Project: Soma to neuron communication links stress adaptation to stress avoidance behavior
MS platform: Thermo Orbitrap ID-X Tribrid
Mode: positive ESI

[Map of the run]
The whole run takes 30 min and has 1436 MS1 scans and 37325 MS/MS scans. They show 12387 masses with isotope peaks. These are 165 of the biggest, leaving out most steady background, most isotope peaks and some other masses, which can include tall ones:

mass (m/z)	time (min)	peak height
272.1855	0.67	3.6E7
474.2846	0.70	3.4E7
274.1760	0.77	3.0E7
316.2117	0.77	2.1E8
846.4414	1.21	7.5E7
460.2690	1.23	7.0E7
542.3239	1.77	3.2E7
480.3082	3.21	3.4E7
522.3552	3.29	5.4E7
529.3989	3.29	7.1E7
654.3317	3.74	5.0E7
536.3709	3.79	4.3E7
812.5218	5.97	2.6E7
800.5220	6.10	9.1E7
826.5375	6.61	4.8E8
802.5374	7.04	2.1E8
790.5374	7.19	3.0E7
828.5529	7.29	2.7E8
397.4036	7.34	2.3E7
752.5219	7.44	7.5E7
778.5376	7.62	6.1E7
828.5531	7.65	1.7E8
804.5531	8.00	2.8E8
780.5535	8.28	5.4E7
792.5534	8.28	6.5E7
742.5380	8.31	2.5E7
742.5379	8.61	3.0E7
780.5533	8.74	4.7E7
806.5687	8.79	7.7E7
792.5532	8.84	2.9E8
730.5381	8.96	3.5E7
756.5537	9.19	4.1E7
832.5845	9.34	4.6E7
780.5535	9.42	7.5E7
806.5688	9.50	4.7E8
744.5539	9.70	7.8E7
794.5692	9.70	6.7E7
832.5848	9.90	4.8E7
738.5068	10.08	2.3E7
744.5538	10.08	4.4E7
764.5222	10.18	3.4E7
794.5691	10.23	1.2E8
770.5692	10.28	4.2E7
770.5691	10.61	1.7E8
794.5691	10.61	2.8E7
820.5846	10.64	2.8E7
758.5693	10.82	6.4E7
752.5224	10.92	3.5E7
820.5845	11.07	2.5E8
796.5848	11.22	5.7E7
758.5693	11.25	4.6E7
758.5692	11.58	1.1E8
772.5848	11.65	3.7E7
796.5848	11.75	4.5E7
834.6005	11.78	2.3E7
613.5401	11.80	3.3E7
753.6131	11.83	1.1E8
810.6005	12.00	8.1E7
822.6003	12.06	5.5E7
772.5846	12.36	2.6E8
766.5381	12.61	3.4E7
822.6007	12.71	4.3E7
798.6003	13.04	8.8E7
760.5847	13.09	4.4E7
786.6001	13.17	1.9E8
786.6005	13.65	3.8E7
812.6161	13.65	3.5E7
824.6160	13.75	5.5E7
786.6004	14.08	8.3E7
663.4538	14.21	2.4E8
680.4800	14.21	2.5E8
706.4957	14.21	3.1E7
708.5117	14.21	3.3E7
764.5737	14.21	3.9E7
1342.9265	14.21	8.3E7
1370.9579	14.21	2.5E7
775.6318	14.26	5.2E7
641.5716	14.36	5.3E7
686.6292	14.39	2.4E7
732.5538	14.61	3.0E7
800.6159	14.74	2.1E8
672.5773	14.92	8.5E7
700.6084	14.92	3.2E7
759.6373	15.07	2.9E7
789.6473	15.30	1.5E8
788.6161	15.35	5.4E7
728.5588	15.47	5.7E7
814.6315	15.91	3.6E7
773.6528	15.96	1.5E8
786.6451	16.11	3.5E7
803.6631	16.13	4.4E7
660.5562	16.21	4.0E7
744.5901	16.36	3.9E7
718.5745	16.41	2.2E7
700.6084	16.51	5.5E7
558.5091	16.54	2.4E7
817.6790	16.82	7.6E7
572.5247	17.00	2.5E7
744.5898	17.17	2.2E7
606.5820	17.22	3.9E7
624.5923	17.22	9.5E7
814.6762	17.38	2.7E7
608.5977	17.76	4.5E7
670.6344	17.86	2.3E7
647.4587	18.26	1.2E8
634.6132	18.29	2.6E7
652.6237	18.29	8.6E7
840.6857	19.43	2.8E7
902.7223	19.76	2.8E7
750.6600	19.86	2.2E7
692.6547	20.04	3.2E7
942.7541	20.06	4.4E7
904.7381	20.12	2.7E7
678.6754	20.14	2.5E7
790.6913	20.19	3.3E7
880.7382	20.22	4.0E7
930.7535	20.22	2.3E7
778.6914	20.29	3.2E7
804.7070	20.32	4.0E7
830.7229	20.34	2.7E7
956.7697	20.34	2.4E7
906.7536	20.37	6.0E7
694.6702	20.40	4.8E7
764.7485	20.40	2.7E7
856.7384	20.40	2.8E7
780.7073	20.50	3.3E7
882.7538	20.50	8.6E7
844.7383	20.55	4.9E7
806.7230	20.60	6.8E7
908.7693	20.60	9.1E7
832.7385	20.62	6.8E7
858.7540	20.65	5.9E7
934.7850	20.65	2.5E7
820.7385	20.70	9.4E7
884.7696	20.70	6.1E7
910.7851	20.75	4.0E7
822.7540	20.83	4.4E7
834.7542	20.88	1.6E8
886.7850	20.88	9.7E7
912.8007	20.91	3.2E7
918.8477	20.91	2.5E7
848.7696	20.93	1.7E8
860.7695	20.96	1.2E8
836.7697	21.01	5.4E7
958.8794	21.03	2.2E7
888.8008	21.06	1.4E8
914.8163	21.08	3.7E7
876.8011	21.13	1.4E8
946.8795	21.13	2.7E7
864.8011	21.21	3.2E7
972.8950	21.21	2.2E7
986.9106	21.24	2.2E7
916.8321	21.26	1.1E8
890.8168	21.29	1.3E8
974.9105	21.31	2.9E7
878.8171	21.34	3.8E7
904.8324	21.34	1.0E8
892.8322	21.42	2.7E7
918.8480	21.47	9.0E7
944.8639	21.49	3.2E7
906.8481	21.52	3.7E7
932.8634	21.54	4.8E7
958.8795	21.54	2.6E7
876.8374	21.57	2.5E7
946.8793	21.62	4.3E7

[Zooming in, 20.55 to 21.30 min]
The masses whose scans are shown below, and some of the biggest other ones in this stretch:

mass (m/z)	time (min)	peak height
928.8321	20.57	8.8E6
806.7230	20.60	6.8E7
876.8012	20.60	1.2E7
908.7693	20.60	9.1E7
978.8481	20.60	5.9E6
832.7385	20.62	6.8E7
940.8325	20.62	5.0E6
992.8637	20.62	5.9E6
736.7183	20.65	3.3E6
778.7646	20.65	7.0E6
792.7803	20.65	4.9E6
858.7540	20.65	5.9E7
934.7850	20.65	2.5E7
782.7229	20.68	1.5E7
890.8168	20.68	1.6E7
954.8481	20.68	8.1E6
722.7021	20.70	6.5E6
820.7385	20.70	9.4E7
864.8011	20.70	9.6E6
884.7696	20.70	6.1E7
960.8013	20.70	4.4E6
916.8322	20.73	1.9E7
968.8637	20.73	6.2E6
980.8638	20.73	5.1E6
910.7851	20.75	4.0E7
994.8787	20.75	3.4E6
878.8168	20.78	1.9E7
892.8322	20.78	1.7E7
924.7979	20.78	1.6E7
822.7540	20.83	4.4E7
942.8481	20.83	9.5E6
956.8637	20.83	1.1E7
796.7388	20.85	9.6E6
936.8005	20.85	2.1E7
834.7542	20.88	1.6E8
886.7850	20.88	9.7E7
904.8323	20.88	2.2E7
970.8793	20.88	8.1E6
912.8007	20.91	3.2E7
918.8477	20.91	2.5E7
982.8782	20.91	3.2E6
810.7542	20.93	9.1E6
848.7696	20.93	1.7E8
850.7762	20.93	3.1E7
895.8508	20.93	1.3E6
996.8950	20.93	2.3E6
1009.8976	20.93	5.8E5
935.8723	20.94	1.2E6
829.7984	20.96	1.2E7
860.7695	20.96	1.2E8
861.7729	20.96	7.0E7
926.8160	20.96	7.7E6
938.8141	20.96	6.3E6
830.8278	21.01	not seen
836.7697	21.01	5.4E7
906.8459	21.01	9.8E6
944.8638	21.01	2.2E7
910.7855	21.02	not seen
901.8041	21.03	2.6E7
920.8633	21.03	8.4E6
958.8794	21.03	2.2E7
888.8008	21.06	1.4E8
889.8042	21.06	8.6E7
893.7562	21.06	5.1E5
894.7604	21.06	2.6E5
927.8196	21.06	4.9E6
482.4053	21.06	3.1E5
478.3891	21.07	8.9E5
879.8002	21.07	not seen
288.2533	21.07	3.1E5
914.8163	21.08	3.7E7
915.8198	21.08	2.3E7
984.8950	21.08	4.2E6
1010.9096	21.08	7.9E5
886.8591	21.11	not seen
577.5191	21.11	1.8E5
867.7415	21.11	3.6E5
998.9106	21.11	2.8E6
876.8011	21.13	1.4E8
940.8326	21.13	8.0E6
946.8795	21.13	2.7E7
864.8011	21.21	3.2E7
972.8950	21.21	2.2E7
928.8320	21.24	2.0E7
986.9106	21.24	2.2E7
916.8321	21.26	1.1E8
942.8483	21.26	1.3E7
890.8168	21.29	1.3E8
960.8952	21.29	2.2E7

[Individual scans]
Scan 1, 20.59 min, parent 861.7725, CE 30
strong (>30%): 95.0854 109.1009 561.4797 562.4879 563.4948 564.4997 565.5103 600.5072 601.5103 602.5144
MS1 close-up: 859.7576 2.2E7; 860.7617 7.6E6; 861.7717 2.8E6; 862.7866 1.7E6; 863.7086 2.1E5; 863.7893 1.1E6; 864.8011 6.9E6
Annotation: Tentative composition C54H102NO6+. What was isolated is the M+1 isotope of that ion.

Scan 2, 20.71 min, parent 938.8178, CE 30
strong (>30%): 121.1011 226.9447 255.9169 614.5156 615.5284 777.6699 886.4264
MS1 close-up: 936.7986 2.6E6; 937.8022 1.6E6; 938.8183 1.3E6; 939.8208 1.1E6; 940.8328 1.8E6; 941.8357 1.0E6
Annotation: Tentative composition C60H108NO6+. Some main peaks are unassigned, so the spectrum may be mixed.

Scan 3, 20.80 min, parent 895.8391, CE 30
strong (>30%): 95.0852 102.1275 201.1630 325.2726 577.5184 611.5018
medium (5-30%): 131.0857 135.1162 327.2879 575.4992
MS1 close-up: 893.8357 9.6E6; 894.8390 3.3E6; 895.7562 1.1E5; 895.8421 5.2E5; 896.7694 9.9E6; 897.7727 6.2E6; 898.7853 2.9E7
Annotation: Low-mass fragments fit 135.1162 C10H15+, 131.0857 C10H11+, 102.1275 C6H16N+, 95.0852 C7H11+.

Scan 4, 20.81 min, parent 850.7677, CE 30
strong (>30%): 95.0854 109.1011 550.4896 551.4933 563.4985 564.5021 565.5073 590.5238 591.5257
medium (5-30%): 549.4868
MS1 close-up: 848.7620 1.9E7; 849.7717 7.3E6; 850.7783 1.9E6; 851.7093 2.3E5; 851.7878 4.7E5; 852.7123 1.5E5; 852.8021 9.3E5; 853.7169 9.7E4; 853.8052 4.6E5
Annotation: Low-mass fragments fit 109.1011 C8H13+, 95.0854 C7H11+.

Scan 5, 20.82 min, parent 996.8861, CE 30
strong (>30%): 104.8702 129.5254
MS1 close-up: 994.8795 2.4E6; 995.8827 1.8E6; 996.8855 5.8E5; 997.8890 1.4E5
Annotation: Tentative composition C64H116NO6+. What was isolated is the M+2 isotope of that ion.

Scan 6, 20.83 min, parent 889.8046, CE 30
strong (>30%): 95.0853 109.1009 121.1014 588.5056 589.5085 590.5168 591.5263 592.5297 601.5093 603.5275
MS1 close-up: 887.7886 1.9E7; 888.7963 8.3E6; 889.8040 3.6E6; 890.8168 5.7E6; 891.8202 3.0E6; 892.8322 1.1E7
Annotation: Tentative composition C56H106NO6+. What was isolated is the M+1 isotope of that ion.

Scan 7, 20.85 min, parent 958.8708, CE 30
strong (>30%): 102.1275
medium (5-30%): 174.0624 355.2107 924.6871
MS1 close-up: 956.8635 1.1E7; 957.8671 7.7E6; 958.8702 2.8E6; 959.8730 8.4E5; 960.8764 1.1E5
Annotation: Tentative composition C61H114NO6+. What was isolated is the M+2 isotope of that ion. (p = 0.75)

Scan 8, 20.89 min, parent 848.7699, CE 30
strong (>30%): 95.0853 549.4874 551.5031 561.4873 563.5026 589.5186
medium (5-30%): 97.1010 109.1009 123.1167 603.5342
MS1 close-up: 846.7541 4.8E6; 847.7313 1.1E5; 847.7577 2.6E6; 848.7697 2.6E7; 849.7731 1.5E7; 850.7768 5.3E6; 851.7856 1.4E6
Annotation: [M+NH4]+ of TG 50:2, C53H98O6 (rule-based lipid annotation).
Peaks: 603.5342: C39H71O4+; 589.5186: C38H69O4+; 563.5026: C36H67O4+; 561.4873: C36H65O4+; 551.5031: C35H67O4+; 549.4874: C35H65O4+; 123.1167: C9H15+; 109.1009: C8H13+; 97.1010: C7H13+; 95.0853: C7H11+

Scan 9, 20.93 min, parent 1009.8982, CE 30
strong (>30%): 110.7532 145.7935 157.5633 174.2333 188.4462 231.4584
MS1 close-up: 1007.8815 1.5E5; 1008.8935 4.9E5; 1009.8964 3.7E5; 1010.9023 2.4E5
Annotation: Tentative composition C65H118NO6+. What was isolated is the M+1 isotope of that ion.

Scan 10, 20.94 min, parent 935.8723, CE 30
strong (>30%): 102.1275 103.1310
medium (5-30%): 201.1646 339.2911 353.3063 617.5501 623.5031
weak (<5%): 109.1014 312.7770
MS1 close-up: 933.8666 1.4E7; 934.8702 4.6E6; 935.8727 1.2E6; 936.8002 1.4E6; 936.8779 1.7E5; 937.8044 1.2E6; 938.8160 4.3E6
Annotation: Composition C58H115N2O6+; not identified further. This ion alone may not settle the call. (p = 0.91).
Peaks: 109.1014: C8H13+; 102.1275: C6H16N+

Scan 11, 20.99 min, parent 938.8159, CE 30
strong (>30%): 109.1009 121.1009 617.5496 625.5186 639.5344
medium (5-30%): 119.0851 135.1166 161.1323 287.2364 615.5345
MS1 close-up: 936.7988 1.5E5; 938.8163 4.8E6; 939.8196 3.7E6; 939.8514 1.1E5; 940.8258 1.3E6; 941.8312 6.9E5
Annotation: Level 3: TG 57:6 | C60H104O6 | [M+NH4]+.
Peaks: 639.5344: C42H71O4+; 625.5186: C41H69O4+; 617.5496: C40H73O4+; 615.5345: C40H71O4+; 287.2364: C20H31O+; 161.1323: C12H17+; 135.1166: C10H15+; 121.1009: C9H13+; 119.0851: C9H11+; 109.1009: C8H13+

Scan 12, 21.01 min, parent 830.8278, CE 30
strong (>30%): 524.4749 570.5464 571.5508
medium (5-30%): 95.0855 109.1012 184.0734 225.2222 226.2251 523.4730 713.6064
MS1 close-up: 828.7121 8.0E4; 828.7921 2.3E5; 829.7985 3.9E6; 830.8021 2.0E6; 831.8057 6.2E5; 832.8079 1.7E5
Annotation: Low-mass fragments fit 109.1012 C8H13+, 95.0855 C7H11+.

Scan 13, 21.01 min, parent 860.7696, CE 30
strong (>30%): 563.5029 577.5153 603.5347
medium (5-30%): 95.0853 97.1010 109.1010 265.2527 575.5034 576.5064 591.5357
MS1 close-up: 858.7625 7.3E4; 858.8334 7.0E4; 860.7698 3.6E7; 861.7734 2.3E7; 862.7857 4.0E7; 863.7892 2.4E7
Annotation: Lipid: TG 51:3 (C54H98O6, [M+NH4]+). Sum composition; the individual chains are not resolved.
Peaks: 603.5347: C39H71O4+; 575.5034: C37H67O4+; 563.5029: C36H67O4+; 265.2527: C18H33O+; 109.1010: C8H13+; 97.1010: C7H13+; 95.0853: C7H11+

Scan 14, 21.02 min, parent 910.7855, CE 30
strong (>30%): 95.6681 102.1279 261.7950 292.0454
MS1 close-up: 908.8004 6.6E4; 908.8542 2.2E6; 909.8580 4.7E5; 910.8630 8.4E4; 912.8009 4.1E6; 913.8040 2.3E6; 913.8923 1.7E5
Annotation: Composition C56H105NNaO6+; not identified further. This ion alone may not settle the call. Some main peaks are unassigned, so the spectrum may be mixed.

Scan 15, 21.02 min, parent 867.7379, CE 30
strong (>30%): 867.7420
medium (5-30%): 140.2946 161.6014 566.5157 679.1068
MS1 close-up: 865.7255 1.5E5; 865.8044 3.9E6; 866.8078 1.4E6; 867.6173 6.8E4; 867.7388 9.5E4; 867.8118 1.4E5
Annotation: Tentative composition C54H100NaO6+. This scan alone may not settle the call. The spectrum may be mixed.

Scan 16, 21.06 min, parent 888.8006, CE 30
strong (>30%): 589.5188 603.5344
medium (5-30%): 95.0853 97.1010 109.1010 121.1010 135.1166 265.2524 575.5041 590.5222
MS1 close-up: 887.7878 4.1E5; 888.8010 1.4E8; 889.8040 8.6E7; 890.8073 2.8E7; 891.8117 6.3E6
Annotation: [M+NH4]+ of TG 53:3, C56H102O6 (rule-based lipid annotation).
Peaks: 603.5344: C39H71O4+; 589.5188: C38H69O4+; 265.2524: C18H33O+; 135.1166: C10H15+; 121.1010: C9H13+; 109.1010: C8H13+; 97.1010: C7H13+; 95.0853: C7H11+

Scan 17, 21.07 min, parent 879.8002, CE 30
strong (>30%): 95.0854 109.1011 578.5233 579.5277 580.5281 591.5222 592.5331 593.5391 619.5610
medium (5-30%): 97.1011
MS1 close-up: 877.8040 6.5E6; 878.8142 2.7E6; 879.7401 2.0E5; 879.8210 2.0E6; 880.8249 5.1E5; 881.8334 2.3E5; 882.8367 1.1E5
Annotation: Low-mass fragments fit 109.1011 C8H13+, 97.1011 C7H13+, 95.0854 C7H11+.

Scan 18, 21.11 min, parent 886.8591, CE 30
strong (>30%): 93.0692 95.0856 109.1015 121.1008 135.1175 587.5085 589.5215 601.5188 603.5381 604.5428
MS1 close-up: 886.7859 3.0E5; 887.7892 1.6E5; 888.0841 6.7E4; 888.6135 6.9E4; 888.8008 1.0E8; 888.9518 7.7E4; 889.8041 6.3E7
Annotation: Low-mass fragments fit 121.1008 C9H13+, 95.0856 C7H11+.

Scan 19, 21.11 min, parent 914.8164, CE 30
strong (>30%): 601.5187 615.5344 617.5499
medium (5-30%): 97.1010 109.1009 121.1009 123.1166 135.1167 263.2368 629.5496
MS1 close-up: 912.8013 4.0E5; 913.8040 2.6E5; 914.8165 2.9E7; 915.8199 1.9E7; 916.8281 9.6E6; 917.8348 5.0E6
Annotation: Level 3: TG 55:4 | C58H104O6 | [M+NH4]+.
Peaks: 629.5496: C41H73O4+; 617.5499: C40H73O4+; 615.5344: C40H71O4+; 601.5187: C39H69O4+; 263.2368: C18H31O+; 135.1167: C10H15+; 123.1166: C9H15+; 121.1009: C9H13+; 109.1009: C8H13+; 97.1010: C7H13+

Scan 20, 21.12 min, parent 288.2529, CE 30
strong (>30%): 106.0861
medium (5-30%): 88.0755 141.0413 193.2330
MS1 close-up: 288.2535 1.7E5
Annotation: Tentatively Lauryl diethanolamide, CCCCCCCCCCCC(=O)N(CCO)CCO or a related isomer (C16H33NO3, [M+H]+). (p = 0.63).
Peaks: 106.0861: C4H12NO2+ (C12H22O lost); 88.0755: C4H10NO+
Chance of each structure for C16H33NO3 [M+H]+: Lauryl diethanolamide, CCCCCCCCCCCC(=O)N(CCO)CCO, p=32%; none of these, p=68%

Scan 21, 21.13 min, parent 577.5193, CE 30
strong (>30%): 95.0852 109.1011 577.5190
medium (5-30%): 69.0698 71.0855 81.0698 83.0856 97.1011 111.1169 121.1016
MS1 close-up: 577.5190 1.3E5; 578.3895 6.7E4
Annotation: Composition C37H69O4+; not identified further. (p = 1.00). Class: Glycerolipids.
Peaks: 577.5190: C37H69O4+ (precursor); 121.1016: C9H13+; 111.1169: C8H15+; 109.1011: C8H13+; 97.1011: C7H13+; 95.0852: C7H11+; 83.0856: C6H11+; 81.0698: C6H9+; 71.0855: C5H11+; 69.0698: C5H9+

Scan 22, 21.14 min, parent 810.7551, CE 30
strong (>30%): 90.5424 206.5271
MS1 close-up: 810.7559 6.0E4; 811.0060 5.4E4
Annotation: Tentative composition C50H100NO6+. This scan alone may not settle the call. Some main peaks are unassigned, so the spectrum may be mixed.

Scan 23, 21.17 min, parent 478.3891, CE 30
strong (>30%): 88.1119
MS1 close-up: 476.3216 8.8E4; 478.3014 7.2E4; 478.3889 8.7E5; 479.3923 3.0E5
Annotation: Tentative composition C29H52NO4+. (p = 0.83).
Peaks: 88.1119: C5H14N+

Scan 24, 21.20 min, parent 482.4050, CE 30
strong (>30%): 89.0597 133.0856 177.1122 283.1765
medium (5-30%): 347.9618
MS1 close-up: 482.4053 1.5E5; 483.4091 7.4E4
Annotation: Tentatively CCCCCCCCCCCCCOCCOCCOCCOCCOCCOCCO or a related isomer (C25H52O7, [M+NH4]+). (p = 0.52).
Chance of each structure for C25H52O7 [M+NH4]+: CCCCCCCCCCCCCOCCOCCOCCOCCOCCOCCO, p=32%; none of these, p=68%

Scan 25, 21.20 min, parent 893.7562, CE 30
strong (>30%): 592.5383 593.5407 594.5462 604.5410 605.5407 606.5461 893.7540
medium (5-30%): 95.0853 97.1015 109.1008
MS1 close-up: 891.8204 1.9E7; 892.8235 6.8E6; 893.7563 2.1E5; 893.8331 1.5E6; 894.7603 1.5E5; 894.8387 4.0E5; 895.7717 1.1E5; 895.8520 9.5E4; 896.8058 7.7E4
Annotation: Appears at about the same time as scan 16, and together they fit one molecule, C56H102O6, as [M+NH4]+ there and [M+Na]+ here. So this ion is probably C56H102NaO6+.

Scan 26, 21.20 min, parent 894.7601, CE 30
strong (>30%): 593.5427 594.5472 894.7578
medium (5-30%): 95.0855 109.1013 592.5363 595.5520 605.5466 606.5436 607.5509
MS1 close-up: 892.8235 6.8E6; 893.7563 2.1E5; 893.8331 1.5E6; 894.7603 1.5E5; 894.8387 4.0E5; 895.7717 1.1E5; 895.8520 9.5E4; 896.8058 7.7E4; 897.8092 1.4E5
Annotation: Tentative composition C56H102NaO6+. What was isolated is the M+1 isotope of that ion. The spectrum may be mixed.

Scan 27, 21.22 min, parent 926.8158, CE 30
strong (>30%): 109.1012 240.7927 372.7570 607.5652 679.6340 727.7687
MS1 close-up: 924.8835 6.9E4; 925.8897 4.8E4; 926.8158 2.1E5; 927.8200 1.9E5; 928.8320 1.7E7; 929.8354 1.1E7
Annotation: Tentative composition C59H108NO6+.
Peaks: 727.7687: C51H99O+ (C8H9NO5 lost); 607.5652: C39H75O4+; 109.1012: C8H13+

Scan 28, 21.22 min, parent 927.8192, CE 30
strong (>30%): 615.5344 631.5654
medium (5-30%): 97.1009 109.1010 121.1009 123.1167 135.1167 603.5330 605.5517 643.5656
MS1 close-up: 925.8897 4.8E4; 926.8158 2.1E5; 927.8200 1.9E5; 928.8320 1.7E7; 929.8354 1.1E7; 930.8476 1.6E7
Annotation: Tentative composition C59H108NO6+.

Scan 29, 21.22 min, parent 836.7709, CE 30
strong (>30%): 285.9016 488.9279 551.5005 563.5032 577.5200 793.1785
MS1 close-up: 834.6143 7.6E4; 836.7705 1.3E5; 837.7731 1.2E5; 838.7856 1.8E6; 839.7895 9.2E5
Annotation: Lipid: TG 49:1 (C52H98O6, [M+NH4]+).
Peaks: 563.5032: C36H67O4+

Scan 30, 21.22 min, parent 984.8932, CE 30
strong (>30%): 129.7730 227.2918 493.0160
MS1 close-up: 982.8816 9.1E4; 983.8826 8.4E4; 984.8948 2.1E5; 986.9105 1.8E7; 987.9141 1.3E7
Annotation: Tentative composition C63H118NO6+. This scan alone may not settle the call. Some main peaks are unassigned, so the spectrum may be mixed.

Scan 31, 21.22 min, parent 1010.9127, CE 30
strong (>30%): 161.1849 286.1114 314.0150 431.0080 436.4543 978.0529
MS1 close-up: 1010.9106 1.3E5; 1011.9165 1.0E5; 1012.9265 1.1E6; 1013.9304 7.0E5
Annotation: Tentative composition C65H120NO6+. This scan alone may not settle the call. Some main peaks are unassigned, so the spectrum may be mixed.

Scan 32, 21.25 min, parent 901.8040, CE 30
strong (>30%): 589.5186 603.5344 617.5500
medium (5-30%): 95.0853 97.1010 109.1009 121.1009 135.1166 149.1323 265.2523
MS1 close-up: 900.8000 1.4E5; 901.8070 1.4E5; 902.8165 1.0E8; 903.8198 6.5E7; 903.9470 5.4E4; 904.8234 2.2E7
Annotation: Tentative composition C57H106NO6+.

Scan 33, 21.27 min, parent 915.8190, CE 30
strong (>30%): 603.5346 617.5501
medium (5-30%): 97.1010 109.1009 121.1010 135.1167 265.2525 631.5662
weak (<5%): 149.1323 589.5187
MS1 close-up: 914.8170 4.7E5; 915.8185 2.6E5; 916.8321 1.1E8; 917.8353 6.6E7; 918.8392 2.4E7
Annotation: Tentative composition C58H108NO6+.

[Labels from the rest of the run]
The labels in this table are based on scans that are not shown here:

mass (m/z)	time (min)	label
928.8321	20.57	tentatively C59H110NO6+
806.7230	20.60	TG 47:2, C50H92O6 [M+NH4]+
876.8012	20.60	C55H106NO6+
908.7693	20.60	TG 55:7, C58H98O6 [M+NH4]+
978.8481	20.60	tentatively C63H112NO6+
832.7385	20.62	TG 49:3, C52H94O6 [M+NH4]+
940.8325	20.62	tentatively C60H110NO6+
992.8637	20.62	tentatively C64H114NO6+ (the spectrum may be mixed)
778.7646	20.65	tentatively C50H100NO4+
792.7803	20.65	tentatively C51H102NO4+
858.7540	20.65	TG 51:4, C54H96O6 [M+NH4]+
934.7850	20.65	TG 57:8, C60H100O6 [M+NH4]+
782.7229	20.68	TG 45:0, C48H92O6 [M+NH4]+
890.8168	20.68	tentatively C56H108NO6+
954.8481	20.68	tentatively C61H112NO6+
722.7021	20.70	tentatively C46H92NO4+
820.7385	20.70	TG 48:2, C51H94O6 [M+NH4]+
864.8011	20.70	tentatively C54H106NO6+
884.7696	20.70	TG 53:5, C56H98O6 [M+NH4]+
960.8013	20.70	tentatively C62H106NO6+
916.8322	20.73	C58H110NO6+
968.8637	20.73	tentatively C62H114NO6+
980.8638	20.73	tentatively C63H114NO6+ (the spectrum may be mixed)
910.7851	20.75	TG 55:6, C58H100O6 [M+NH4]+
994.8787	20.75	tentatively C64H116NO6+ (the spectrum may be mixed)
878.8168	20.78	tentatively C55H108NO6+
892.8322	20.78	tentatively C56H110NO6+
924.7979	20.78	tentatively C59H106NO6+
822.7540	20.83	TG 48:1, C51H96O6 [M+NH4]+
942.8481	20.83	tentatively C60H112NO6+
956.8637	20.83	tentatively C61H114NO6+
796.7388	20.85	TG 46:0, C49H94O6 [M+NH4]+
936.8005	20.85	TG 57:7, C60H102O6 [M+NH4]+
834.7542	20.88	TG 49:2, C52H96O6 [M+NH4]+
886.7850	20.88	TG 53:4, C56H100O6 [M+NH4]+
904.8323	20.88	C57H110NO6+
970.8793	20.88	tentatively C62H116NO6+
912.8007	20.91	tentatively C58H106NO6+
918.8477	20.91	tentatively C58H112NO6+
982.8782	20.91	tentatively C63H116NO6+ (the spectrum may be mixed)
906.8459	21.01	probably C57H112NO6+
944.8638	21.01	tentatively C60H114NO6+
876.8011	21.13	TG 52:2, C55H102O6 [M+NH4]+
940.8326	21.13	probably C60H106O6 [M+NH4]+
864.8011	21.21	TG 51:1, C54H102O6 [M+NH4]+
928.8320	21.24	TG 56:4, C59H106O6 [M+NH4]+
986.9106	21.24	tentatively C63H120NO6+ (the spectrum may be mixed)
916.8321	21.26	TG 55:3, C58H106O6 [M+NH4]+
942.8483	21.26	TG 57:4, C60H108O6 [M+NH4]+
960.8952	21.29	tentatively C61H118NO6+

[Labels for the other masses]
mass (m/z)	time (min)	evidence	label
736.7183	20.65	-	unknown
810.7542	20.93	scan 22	tentatively C50H100NO6+ (the spectrum may be mixed)
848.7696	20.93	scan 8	TG 50:2, C53H98O6 [M+NH4]+
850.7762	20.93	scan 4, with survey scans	probably an isotope peak of 848.7696
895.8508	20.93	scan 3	unknown
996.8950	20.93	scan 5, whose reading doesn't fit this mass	unknown
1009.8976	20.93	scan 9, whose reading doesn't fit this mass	unknown
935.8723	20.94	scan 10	probably C58H115N2O6+
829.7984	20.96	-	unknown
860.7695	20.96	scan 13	TG 51:3, C54H98O6 [M+NH4]+
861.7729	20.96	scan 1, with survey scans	probably an isotope peak of 860.7695
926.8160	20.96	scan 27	tentatively C59H108NO6+
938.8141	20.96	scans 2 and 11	TG 57:6, C60H104O6 [M+NH4]+
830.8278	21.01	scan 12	unknown
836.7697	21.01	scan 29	TG 49:1, C52H98O6 [M+NH4]+
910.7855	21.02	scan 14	probably C56H105NNaO6+ (the spectrum may be mixed) (not in the survey scan, so doubtful)
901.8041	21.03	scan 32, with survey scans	probably an isotope peak of 900.8005
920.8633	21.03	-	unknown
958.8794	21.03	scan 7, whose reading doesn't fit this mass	unknown
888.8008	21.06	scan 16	TG 53:3, C56H102O6 [M+NH4]+
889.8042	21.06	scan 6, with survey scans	probably an isotope peak of 888.8008
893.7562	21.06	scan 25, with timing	probably [M+Na]+ of the molecule that gives 888.8008 (TG 53:3)
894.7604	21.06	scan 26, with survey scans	probably an isotope peak of 893.7562
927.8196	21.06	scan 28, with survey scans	probably an isotope peak of 926.8160
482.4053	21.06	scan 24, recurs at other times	tentatively CCCCCCCCCCCCCOCCOCCOCCOCCOCCOCCO or an isomer, C25H52O7 [M+NH4]+, usually a lab contaminant (perhaps background, or a peak's tail)
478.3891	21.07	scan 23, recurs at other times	tentatively C29H52NO4+ (perhaps background, or a peak's tail)
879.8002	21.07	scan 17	unknown
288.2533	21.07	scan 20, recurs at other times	tentatively Lauryl diethanolamide or an isomer, C16H33NO3 [M+H]+, usually a lab contaminant (perhaps background, or a peak's tail)
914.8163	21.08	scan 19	TG 55:4, C58H104O6 [M+NH4]+
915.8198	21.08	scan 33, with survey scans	probably an isotope peak of 914.8163
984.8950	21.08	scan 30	tentatively C63H118NO6+ (the spectrum may be mixed)
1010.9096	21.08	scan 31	tentatively C65H120NO6+ (the spectrum may be mixed)
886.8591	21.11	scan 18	unknown
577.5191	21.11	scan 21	C37H69O4+
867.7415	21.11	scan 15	tentatively C54H100NaO6+ (the spectrum may be mixed)
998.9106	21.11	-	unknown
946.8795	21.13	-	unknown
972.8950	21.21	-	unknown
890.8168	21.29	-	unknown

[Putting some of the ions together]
- At 21.06 min, 2 masses probably come from one molecule, TG 53:3 (C56H102O6): 888.8008 [M+NH4]+ and 893.7562 [M+Na]+.